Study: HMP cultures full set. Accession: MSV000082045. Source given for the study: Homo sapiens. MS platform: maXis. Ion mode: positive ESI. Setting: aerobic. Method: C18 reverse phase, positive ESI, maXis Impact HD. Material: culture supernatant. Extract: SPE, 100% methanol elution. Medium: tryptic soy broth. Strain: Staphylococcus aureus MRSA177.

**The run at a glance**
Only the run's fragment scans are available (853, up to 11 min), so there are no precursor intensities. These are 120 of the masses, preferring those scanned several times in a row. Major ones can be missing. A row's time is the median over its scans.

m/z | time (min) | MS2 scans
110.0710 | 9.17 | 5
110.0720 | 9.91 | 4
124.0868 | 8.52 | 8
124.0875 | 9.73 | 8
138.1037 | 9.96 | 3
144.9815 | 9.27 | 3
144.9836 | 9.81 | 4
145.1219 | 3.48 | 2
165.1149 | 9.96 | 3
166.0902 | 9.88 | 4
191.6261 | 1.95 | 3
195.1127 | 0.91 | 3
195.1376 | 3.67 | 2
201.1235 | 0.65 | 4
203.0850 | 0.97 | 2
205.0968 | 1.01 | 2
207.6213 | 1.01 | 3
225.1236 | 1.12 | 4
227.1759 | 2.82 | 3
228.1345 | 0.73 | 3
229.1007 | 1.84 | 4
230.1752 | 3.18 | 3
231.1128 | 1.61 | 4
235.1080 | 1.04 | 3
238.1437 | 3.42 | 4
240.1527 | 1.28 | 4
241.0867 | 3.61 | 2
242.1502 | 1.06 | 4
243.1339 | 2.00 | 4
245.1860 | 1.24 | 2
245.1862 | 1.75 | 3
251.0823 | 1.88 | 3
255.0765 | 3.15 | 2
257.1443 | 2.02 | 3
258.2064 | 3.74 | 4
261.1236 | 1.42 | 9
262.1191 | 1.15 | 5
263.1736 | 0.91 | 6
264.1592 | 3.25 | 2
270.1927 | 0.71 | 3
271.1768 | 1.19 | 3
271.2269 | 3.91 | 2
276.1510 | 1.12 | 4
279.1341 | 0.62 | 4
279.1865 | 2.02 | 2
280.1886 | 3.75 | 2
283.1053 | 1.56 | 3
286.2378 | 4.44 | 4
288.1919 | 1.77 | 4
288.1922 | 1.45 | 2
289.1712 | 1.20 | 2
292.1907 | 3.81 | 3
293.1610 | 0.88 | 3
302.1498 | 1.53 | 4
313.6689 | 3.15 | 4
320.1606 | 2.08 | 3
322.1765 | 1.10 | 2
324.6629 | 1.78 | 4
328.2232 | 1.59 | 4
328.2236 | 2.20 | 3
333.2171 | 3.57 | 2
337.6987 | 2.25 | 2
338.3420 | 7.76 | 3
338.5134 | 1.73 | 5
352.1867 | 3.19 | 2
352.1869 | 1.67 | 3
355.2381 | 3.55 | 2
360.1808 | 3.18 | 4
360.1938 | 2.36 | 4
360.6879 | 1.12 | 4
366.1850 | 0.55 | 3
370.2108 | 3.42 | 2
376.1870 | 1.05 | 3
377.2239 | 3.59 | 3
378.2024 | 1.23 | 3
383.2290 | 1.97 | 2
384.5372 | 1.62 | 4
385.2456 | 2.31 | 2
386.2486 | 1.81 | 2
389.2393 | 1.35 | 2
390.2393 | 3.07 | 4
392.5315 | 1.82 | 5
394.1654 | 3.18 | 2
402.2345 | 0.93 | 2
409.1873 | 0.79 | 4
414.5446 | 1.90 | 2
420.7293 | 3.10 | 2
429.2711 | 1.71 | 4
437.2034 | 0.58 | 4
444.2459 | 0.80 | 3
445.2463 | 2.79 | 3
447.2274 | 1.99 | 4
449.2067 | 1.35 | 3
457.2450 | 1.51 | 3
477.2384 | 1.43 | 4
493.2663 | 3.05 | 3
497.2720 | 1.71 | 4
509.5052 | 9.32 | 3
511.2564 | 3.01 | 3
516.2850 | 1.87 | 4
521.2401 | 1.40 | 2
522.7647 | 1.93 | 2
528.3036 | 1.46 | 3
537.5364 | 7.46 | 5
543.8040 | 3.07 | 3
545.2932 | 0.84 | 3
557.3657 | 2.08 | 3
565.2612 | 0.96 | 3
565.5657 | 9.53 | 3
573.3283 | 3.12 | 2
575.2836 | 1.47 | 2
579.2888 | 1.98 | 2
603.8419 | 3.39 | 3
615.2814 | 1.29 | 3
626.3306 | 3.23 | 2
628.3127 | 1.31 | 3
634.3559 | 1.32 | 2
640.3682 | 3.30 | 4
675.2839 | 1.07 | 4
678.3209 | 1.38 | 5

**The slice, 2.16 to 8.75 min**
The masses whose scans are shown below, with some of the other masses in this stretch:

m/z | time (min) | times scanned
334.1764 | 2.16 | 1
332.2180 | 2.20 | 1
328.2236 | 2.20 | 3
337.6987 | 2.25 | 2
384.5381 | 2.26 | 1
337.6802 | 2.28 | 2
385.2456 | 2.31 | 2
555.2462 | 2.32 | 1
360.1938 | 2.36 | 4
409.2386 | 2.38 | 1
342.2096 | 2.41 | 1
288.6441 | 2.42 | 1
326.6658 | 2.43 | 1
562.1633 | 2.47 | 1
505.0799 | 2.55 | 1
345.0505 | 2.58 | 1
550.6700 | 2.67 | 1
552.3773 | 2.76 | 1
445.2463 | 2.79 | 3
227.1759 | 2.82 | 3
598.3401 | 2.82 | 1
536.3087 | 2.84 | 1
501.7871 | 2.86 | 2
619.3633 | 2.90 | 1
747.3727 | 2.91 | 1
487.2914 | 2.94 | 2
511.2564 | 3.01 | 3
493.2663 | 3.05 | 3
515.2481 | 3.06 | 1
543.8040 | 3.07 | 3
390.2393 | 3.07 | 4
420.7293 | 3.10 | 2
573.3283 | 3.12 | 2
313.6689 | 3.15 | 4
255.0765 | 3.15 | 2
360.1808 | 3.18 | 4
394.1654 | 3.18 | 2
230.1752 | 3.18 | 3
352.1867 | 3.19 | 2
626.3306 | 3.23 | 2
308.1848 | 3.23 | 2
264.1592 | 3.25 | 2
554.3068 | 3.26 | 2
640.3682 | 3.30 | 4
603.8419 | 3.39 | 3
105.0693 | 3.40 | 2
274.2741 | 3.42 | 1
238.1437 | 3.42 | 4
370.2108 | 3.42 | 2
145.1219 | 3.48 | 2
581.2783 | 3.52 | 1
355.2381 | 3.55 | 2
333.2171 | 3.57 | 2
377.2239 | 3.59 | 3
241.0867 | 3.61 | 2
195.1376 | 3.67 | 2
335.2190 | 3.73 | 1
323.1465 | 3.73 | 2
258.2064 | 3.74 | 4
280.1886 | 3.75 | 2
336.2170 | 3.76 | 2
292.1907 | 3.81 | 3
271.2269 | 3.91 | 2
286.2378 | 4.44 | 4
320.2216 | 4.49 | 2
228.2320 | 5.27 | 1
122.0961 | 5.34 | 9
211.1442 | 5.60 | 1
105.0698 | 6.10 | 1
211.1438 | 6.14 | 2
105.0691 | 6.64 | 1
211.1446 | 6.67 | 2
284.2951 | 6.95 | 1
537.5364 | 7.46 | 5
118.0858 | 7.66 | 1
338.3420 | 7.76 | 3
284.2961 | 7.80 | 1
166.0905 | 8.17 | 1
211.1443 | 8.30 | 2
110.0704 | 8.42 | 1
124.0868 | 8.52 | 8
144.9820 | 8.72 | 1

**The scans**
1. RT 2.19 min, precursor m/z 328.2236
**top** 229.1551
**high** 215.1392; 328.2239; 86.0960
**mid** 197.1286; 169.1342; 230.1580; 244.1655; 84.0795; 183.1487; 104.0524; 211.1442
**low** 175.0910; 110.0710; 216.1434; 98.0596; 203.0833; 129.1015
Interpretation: C16H30N3O4+; most likely C16H29N3O4 as [M+H]+. No structure assigned. Confidence 0.95. Likely class: Carboxylic acids and derivatives.
Peaks:
  m/z 84.0795 C5H10N+
  m/z 86.0960 C5H12N+
  m/z 169.1342 C9H17N2O+ (C7H13NO3 lost)
  m/z 183.1487 C10H19N2O+ (C6H11NO3 lost)
  m/z 197.1286 C10H17N2O2+ (C6H13NO2 lost)
  m/z 211.1442 C11H19N2O2+ (C5H11NO2 lost)
  m/z 215.1392 C10H19N2O3+ (C6H11NO lost)
  m/z 229.1551 C11H21N2O3+ (C5H9NO lost)
  m/z 244.1655 C11H22N3O3+ (C5H8O lost)
  m/z 328.2239 precursor
Structure candidates for C16H29N3O4 [M+H]+, most likely first:
  Diprotin B, CC(C)CC(NC(=O)C1CCCN1C(=O)C(N)C(C)C)C(=O)O: 0.50
  CCC(C)C(NC(=O)C1CCCN1C(=O)C(N)C(C)C)C(=O)O: 0.31
  other: 0.19

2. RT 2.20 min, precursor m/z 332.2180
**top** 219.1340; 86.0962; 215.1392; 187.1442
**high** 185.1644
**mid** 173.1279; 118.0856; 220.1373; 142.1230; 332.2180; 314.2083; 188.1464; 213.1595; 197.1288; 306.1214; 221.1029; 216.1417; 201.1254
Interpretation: C15H30N3O5+; most likely C15H29N3O5 as [M+H]+. No structure assigned. Confidence 1.00.
Peaks:
  m/z 86.0962 C5H12N+
  m/z 118.0856 C5H12NO2+
  m/z 142.1230 C8H16NO+ (C7H14N2O4 lost)
  m/z 173.1279 C8H17N2O2+ (C7H13NO3 lost)
  m/z 185.1644 C10H21N2O+ (C5H9NO4 lost)
  m/z 187.1442 C9H19N2O2+ (C6H11NO3 lost)
  m/z 197.1288 C10H17N2O2+ (C5H13NO3 lost)
  m/z 213.1595 C11H21N2O2+ (C4H9NO3 lost)
  m/z 215.1392 C10H19N2O3+ (C5H11NO2 lost)
  m/z 219.1340 C9H19N2O4+ (C6H11NO lost)
  m/z 314.2083 C15H28N3O4+ (H2O lost)
  m/z 332.2180 precursor

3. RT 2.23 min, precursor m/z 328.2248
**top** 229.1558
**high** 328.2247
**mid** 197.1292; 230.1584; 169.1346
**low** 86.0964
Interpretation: C16H30N3O4+; most likely C16H29N3O4 as [M+H]+. No structure assigned. Confidence 0.99. Likely class: Carboxylic acids and derivatives.
Peaks:
  m/z 197.1292 C10H17N2O2+ (C6H13NO2 lost)
  m/z 229.1558 C11H21N2O3+ (C5H9NO lost)
  m/z 328.2247 precursor
Structure candidates for C16H29N3O4 [M+H]+, most likely first:
  Diprotin B, CC(C)CC(NC(=O)C1CCCN1C(=O)C(N)C(C)C)C(=O)O: 0.50
  CCC(C)C(NC(=O)C1CCCN1C(=O)C(N)C(C)C)C(=O)O: 0.31
  other: 0.19

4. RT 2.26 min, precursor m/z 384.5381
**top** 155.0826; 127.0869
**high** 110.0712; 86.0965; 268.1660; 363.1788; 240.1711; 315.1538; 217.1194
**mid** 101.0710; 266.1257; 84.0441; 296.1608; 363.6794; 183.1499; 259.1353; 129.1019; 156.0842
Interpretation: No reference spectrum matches. No formula scored well. Fragments with one fitting formula: 127.0869 C6H11N2O+, 101.0710 C4H9N2O+, 86.0965 C5H12N+, 84.0441 C4H6NO+.

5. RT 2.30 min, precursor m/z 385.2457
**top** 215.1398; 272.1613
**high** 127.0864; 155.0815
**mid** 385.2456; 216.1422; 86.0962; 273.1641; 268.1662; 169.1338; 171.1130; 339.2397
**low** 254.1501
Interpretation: C18H33N4O5+; most likely C18H32N4O5 as [M+H]+. No structure assigned. Confidence 0.99. Likely class: Polypeptides.
Peaks:
  m/z 86.0962 C5H12N+
  m/z 127.0864 C6H11N2O+
  m/z 155.0815 C7H11N2O2+
  m/z 169.1338 C9H17N2O+
  m/z 171.1130 C8H15N2O2+
  m/z 215.1398 C10H19N2O3+ (C8H14N2O2 lost)
  m/z 339.2397 C17H31N4O3+ (CH2O2 lost)
  m/z 385.2456 precursor
Structure candidates for C18H32N4O5 [M+H]+, most likely first:
  CCC(C)C(N)C(=O)NCC(=O)N1CCCC1C(=O)NC(C(=O)O)C(C)C (in silico): 0.11
  CC(C)CC(N)C(=O)NCC(=O)N1CCCC1C(=O)NC(C(=O)O)C(C)C (in silico): 0.11
  other: 0.78

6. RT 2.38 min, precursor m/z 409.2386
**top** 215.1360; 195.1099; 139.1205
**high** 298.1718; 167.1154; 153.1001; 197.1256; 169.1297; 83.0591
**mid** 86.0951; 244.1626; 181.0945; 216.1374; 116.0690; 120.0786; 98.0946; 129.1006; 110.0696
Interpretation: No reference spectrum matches. No formula scored well. Fragments with one fitting formula: 86.0951 C5H12N+.

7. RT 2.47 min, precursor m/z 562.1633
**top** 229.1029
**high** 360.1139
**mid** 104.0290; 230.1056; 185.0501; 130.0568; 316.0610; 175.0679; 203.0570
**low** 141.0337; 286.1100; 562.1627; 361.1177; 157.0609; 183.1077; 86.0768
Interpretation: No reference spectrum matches. Formula candidates: C27H27F3N3O5S+ 0.40.

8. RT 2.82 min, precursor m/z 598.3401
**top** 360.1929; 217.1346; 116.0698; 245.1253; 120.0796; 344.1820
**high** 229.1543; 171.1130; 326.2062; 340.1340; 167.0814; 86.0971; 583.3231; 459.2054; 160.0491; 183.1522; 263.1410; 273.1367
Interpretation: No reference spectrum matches. No formula scored well. Fragments with one fitting formula: 116.0698 C5H10NO2+, 86.0971 C5H12N+.

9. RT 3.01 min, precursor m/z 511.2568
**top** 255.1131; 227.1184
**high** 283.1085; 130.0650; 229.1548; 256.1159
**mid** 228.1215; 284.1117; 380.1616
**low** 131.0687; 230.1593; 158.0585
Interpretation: C27H35N4O6+; most likely C27H34N4O6 as [M+H]+. No structure assigned. Confidence 0.96.
Peaks:
  m/z 130.0650 C9H8N+
  m/z 227.1184 C14H15N2O+
  m/z 229.1548 C11H21N2O3+
  m/z 255.1131 C15H15N2O2+
  m/z 283.1085 C16H15N2O3+

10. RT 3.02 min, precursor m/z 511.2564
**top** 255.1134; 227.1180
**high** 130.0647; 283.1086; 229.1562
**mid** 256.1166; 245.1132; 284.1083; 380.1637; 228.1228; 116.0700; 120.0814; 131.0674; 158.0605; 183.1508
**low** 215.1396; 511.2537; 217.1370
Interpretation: C27H35N4O6+; most likely C27H34N4O6 as [M+H]+. No structure assigned. Confidence 0.94.
Peaks:
  m/z 116.0700 C5H10NO2+
  m/z 130.0647 C9H8N+
  m/z 158.0605 C10H8NO+
  m/z 227.1180 C14H15N2O+
  m/z 229.1562 C14H19N3+•
  m/z 245.1132 C10H17N2O5+
  m/z 255.1134 C15H15N2O2+
  m/z 283.1086 C16H15N2O3+
  m/z 380.1637 C26H22NO2+
  m/z 511.2537 precursor

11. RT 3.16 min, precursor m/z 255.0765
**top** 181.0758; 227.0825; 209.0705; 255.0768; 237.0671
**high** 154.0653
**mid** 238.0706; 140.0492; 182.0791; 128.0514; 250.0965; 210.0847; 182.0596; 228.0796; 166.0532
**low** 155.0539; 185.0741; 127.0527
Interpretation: C14H11N2O3+; most likely C14H10N2O3 as [M+H]+. No structure assigned. Confidence 0.97.
Peaks:
  m/z 140.0492 C10H6N+ (C4H5NO3 lost)
  m/z 154.0653 C11H8N+ (C3H3NO3 lost)
  m/z 181.0758 C12H9N2+ (C2H2O3 lost)
  m/z 182.0596 C12H8NO+ (C2H3NO2 lost)
  m/z 209.0705 C13H9N2O+ (CH2O2 lost)
  m/z 227.0825 C13H11N2O2+ (CO lost)
  m/z 237.0671 C14H9N2O2+ (H2O lost)
  m/z 255.0768 precursor
Structure candidates for C14H10N2O3 [M+H]+, most likely first:
  9H-Pyrido(3,4-b)indole-3-carboxylic acid, 1-acetyl-, CC(=O)c1nc(C(=O)O)cc2c1[nH]c1ccccc12: 0.09
  O=C(O)c1cc2c([nH]c3ccccc32)c(C=CO)n1 (in silico): 0.08
  other: 0.83

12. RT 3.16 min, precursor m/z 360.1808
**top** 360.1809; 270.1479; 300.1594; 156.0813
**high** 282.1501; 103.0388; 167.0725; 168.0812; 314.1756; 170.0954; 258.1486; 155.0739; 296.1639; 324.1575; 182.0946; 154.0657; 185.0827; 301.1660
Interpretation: C20H26NO5+; most likely C20H25NO5 as [M+H]+. No structure assigned. Confidence 0.95.
Peaks:
  m/z 103.0388 C4H7O3+
  m/z 154.0657 C11H8N+
  m/z 156.0813 C11H10N+
  m/z 167.0725 C12H9N+•
  m/z 168.0812 C12H10N+ (C8H16O5 lost)
  m/z 170.0954 C12H12N+ (C8H14O5 lost)
  m/z 182.0946 C13H12N+ (C7H14O5 lost)
  m/z 185.0827 C12H11NO+•
  m/z 258.1486 C16H20NO2+ (C4H6O3 lost)
  m/z 270.1479 C17H20NO2+ (C3H6O3 lost)
  m/z 282.1501 C18H20NO2+ (C2H6O3 lost)
  m/z 296.1639 C19H22NO2+ (CH2O2 + H2O lost)
  m/z 300.1594 C18H22NO3+ (C2H4O2 lost)
  m/z 301.1660 C18H23NO3+•
  m/z 314.1756 C19H24NO3+ (CH2O2 lost)
  m/z 324.1575 C20H22NO3+ (2 H2O lost)
  m/z 360.1809 precursor

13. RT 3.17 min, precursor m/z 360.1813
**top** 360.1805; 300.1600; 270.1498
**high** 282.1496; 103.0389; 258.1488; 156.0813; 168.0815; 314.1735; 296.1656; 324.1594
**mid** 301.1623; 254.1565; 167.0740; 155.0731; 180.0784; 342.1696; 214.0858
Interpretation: C20H26NO5+; most likely C20H25NO5 as [M+H]+. No structure assigned. Confidence 0.97.
Peaks:
  m/z 103.0389 C4H7O3+
  m/z 155.0731 C11H9N+•
  m/z 156.0813 C11H10N+
  m/z 168.0815 C12H10N+ (C8H16O5 lost)
  m/z 180.0784 C10H12O3+•
  m/z 214.0858 C13H12NO2+ (C7H14O3 lost)
  m/z 258.1488 C16H20NO2+ (C4H6O3 lost)
  m/z 270.1498 C17H20NO2+ (C3H6O3 lost)
  m/z 282.1496 C18H20NO2+ (C2H6O3 lost)
  m/z 296.1656 C19H22NO2+ (CH2O2 + H2O lost)
  m/z 300.1600 C18H22NO3+ (C2H4O2 lost)
  m/z 314.1735 C19H24NO3+ (CH2O2 lost)
  m/z 324.1594 C20H22NO3+ (2 H2O lost)
  m/z 342.1696 C20H24NO4+ (H2O lost)
  m/z 360.1805 precursor

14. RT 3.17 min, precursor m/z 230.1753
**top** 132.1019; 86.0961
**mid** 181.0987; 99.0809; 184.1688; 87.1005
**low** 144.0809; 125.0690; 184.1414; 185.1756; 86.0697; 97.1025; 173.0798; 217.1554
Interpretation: C12H24NO3+; most likely C12H23NO3 as [M+H]+. No structure assigned. Confidence 0.99. Likely class: Carboxylic acids and derivatives.
Peaks:
  m/z 86.0961 C5H12N+ (C7H12O3 lost)
  m/z 99.0809 C6H11O+ (C6H13NO2 lost)
  m/z 132.1019 C6H14NO2+ (C6H10O lost)
  m/z 184.1688 C11H22NO+ (CH2O2 lost)

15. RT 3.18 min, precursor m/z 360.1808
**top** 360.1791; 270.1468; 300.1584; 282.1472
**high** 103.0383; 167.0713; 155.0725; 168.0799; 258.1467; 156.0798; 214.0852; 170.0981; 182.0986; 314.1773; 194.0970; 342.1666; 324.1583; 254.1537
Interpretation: C20H26NO5+; most likely C20H25NO5 as [M+H]+. No structure assigned. Confidence 0.95.
Peaks:
  m/z 103.0383 C4H7O3+
  m/z 155.0725 C11H9N+•
  m/z 156.0798 C11H10N+
  m/z 168.0799 C12H10N+ (C8H16O5 lost)
  m/z 194.0970 C14H12N+ (C6H14O5 lost)
  m/z 214.0852 C13H12NO2+ (C7H14O3 lost)
  m/z 254.1537 C17H20NO+ (C3H6O4 lost)
  m/z 258.1467 C16H20NO2+ (C4H6O3 lost)
  m/z 270.1468 C17H20NO2+ (C3H6O3 lost)
  m/z 282.1472 C18H20NO2+ (C2H6O3 lost)
  m/z 300.1584 C18H22NO3+ (C2H4O2 lost)
  m/z 324.1583 C20H22NO3+ (2 H2O lost)
  m/z 342.1666 C20H24NO4+ (H2O lost)
  m/z 360.1791 precursor

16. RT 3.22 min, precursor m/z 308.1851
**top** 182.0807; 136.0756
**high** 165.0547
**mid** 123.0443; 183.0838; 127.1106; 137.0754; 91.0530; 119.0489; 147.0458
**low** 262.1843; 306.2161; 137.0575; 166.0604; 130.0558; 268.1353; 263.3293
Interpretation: Level 2: Tyr-C8:0 | C17H25NO4 | [M+H]+ | CCCCCCCC(=O)NC(Cc1ccc(O)cc1)C(=O)O. (Carboxylic acids and derivatives).
Peaks:
  m/z 91.0530 C7H7+ benzyl/tropylium
  m/z 119.0489 C8H7O+ (C9H19NO3 lost)
  m/z 123.0443 C7H7O2+ (C10H19NO2 lost)
  m/z 127.1106 C8H15O+ (C9H11NO3 lost)
  m/z 136.0756 C8H10NO+ tyrosine immonium
  m/z 165.0547 C9H9O3+ (C8H17NO lost)
  m/z 182.0807 C9H12NO3+ (C8H14O lost)

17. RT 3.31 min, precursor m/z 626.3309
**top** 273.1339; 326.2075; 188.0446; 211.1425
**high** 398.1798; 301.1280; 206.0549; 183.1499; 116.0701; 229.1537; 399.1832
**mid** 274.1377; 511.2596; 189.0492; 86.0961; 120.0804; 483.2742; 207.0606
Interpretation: C31H44N7O7+; most likely C31H43N7O7 as [M+H]+. No structure assigned. Confidence 0.92. Likely class: Carboxylic acids and derivatives.
Peaks:
  m/z 86.0961 C5H12N+
  m/z 116.0701 C5H10NO2+
  m/z 183.1499 C10H19N2O+
  m/z 188.0446 C9H6N3O2+
  m/z 206.0549 C9H8N3O3+
  m/z 229.1537 C11H21N2O3+
  m/z 511.2596 C30H33N5O3+•

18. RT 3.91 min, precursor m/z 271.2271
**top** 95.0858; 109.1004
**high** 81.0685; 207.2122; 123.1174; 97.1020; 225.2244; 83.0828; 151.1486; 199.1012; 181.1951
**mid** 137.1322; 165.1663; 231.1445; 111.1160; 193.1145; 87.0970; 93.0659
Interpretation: C16H31O3+; most likely C16H30O3 as [M+H]+. No structure assigned. Confidence 0.81.
Peaks:
  m/z 81.0685 C6H9+ (C10H22O3 lost)
  m/z 95.0858 C7H11+ (C9H20O3 lost)
  m/z 97.1020 C7H13+ (C9H18O3 lost)
  m/z 109.1004 C8H13+ (C8H18O3 lost)
  m/z 111.1160 C8H15+ (C8H16O3 lost)
  m/z 123.1174 C9H15+ (C7H16O3 lost)
  m/z 137.1322 C10H17+ (C6H14O3 lost)
  m/z 151.1486 C11H19+ (C5H12O3 lost)
  m/z 181.1951 C13H25+ (C3H6O3 lost)

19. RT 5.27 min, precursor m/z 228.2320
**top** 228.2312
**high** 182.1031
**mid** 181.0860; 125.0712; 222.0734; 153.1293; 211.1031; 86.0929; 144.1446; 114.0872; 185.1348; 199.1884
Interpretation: The ion is C14H30NO+. This scan alone may not settle the call.

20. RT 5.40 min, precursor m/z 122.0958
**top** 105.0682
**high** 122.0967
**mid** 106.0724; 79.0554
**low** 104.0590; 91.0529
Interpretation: The ion is C8H12N+. This scan alone may not settle the call.

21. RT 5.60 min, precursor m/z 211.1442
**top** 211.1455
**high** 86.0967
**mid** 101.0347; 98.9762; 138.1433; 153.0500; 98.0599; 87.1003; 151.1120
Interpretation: C11H19N2O2+; most likely C11H18N2O2 as [M+H]+. No structure assigned. Confidence 0.87.
Peaks:
  m/z 86.0967 C5H12N+ (C6H7NO2 lost)
  m/z 98.0599 C5H8NO+ (C6H11NO lost)
  m/z 101.0347 C3H5N2O2+ (C8H14 lost)
  m/z 151.1120 C10H15O+ (CH4N2O lost)
  m/z 211.1455 precursor

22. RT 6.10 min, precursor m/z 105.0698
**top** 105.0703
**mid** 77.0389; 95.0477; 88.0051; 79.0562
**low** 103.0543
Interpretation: The ion is C8H9+.

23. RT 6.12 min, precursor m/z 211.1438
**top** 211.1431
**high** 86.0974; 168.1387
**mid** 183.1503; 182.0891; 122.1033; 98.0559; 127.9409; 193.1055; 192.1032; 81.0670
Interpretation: C11H19N2O2+; most likely C11H18N2O2 as [M+H]+. No structure assigned.

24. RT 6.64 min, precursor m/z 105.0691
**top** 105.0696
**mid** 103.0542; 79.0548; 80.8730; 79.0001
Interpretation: The ion is C8H9+.

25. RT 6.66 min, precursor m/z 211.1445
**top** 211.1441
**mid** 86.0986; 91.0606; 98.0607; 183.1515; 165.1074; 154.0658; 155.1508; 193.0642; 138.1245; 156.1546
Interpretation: Tentative composition C11H19N2O2+.

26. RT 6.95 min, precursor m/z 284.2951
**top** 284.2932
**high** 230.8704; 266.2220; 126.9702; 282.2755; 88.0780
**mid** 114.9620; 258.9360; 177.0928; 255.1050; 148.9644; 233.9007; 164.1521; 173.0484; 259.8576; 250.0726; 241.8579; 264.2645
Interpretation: Tentative composition C18H38NO+. Much of the strong signal is not assigned to this ion.

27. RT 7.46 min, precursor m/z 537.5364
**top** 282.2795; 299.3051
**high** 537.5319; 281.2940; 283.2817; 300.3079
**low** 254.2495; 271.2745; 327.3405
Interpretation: [M+H]+ of C34H68N2O2; a weak lead is N-[2-(hexadecanoylamino)ethyl]hexadecanamide, CCCCCCCCCCCCCCCC(=O)NCCNC(=O)CCCCCCCCCCCCCCC or something close to it. Confidence 0.67. Likely class: Fatty Acyls.
Peaks:
  m/z 281.2940 C18H37N2+
  m/z 282.2795 C18H36NO+
  m/z 299.3051 C18H39N2O+
  m/z 537.5319 precursor

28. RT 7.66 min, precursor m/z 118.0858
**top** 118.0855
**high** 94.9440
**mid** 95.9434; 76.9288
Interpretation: Tentative composition C5H12NO2+. This scan alone may not settle the call.

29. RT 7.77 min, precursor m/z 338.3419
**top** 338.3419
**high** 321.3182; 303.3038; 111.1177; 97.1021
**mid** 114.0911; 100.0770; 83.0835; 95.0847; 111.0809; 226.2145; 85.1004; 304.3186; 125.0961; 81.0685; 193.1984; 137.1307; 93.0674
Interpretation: A weak lead: FA 22:1 amide, C22H43NO, [M+H]+. Confidence 0.55.
Peaks:
  m/z 81.0685 C6H9+
  m/z 85.1004 C6H13+
  m/z 95.0847 C7H11+
  m/z 97.1021 C7H13+
  m/z 111.0809 C7H11O+
  m/z 111.1177 C8H15+
  m/z 114.0911 C6H12NO+
  m/z 125.0961 C8H13O+
  m/z 226.2145 C14H28NO+ (C8H16 lost)
  m/z 303.3038 C22H39+ (H2O + NH3 lost)
  m/z 338.3419 precursor

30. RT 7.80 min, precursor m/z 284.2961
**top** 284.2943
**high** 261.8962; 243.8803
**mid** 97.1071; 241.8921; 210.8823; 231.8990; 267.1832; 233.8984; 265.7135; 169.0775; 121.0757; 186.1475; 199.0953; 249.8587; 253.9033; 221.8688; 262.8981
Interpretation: Tentative composition C18H38NO+. This scan alone may not settle the call.

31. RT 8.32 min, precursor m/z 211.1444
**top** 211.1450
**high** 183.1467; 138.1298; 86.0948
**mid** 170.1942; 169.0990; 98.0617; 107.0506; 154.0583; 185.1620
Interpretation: C11H19N2O2+; most likely C11H18N2O2 as [M+H]+. No structure assigned.

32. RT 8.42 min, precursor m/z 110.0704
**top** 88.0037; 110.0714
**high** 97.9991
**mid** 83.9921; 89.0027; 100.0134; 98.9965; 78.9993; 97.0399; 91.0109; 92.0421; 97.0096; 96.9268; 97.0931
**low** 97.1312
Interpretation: Tentative composition C5H8N3+. This scan alone may not settle the call. Much of the strong signal is not assigned to this ion.

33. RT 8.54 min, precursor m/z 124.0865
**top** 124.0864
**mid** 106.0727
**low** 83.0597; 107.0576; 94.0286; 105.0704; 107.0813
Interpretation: The ion is C6H10N3+. This scan alone may not settle the call.

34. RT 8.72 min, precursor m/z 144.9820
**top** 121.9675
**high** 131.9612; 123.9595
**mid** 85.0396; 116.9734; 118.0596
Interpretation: Reads as inorganic or metal-containing ion. Confidence 0.80.

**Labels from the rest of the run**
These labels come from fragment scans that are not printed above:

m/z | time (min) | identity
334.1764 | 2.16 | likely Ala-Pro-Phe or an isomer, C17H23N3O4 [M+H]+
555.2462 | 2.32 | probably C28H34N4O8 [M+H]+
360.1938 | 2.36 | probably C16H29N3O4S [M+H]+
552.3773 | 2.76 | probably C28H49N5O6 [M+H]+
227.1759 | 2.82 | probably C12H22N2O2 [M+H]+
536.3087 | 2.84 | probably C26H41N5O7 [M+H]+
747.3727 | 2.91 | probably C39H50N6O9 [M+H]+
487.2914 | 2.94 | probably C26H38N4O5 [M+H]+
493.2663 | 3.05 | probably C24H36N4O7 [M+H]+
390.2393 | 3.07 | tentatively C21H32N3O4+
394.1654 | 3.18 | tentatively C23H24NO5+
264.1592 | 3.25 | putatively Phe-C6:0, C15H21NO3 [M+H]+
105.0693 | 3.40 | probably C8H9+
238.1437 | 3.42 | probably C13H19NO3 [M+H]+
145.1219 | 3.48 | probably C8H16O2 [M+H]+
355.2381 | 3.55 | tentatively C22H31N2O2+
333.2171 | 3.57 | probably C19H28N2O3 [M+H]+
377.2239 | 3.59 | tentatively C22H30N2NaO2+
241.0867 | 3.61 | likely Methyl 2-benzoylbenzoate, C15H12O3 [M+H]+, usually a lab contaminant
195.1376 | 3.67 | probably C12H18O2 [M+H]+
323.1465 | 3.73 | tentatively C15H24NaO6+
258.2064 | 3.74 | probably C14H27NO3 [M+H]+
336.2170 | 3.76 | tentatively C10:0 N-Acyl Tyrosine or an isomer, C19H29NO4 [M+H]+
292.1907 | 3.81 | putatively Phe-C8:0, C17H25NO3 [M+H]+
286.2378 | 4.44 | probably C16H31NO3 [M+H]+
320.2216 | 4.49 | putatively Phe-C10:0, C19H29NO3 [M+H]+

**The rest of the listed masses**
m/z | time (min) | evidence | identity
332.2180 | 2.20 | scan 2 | probably C15H29N3O5 [M+H]+
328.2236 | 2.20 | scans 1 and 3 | probably C16H29N3O4 [M+H]+
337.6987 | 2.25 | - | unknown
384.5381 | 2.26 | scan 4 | unknown
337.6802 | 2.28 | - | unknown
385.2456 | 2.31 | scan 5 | probably C18H32N4O5 [M+H]+
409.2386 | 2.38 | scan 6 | unknown
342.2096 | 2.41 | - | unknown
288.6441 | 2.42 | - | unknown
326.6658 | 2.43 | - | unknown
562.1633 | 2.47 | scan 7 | unknown
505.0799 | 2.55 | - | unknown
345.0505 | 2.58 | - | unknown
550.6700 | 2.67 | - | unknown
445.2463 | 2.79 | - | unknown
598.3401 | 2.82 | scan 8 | unknown
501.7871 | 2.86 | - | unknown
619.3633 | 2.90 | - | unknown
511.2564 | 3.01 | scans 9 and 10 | probably C27H34N4O6 [M+H]+
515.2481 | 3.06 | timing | probably [M+Na]+ of the molecule that gives 493.2663 (C24H36N4O7)
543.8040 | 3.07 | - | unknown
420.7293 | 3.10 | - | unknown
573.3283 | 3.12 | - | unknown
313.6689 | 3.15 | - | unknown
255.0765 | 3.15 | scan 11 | probably C14H10N2O3 [M+H]+
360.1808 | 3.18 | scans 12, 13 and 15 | probably C20H25NO5 [M+H]+
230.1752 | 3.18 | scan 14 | probably C12H23NO3 [M+H]+
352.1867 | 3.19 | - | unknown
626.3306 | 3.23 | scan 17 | probably C31H43N7O7 [M+H]+
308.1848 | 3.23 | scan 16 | putatively Tyr-C8:0, C17H25NO4 [M+H]+
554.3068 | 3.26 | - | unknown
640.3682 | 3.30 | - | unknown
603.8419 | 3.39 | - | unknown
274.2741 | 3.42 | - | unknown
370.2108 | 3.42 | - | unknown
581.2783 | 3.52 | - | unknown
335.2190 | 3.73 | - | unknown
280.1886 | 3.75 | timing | probably [M+Na]+ of the molecule that gives 258.2064 (C14H27NO3)
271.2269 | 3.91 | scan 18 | probably C16H30O3 [M+H]+
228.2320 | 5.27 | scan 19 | probably C14H30NO+
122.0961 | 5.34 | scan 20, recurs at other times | probably C8H12N+ (perhaps background, or a peak's tail)
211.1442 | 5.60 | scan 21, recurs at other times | probably C11H18N2O2 [M+H]+ (perhaps background, or a peak's tail)
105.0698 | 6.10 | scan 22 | probably C8H9+
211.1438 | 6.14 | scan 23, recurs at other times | probably C11H18N2O2 [M+H]+ (perhaps background, or a peak's tail)
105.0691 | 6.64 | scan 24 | probably C8H9+
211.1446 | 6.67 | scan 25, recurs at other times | tentatively C11H19N2O2+ (perhaps background, or a peak's tail)
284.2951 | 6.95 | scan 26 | tentatively C18H38NO+ (the spectrum may be mixed)
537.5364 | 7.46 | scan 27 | tentatively N-[2-(hexadecanoylamino)ethyl]hexadecanamide or an isomer, C34H68N2O2 [M+H]+, usually a lab contaminant
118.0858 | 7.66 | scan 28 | tentatively C5H12NO2+
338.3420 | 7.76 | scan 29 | tentatively FA 22:1 amide, C22H43NO [M+H]+, usually a lab contaminant
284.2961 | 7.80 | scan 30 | tentatively C18H38NO+
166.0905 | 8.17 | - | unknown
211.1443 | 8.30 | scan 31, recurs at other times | probably C11H18N2O2 [M+H]+ (perhaps background, or a peak's tail)
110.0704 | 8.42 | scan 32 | tentatively C5H8N3+ (the spectrum may be mixed)
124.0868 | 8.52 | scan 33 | probably C6H10N3+
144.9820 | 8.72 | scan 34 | probably an inorganic or metal-containing ion

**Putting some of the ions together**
- At 3.05 min, 2 masses probably come from one molecule, C24H36N4O7: 493.2663 [M+H]+ and 515.2481 [M+Na]+.
- At 3.74 min, 2 masses probably come from one molecule, C14H27NO3: 258.2064 [M+H]+ and 280.1886 [M+Na]+.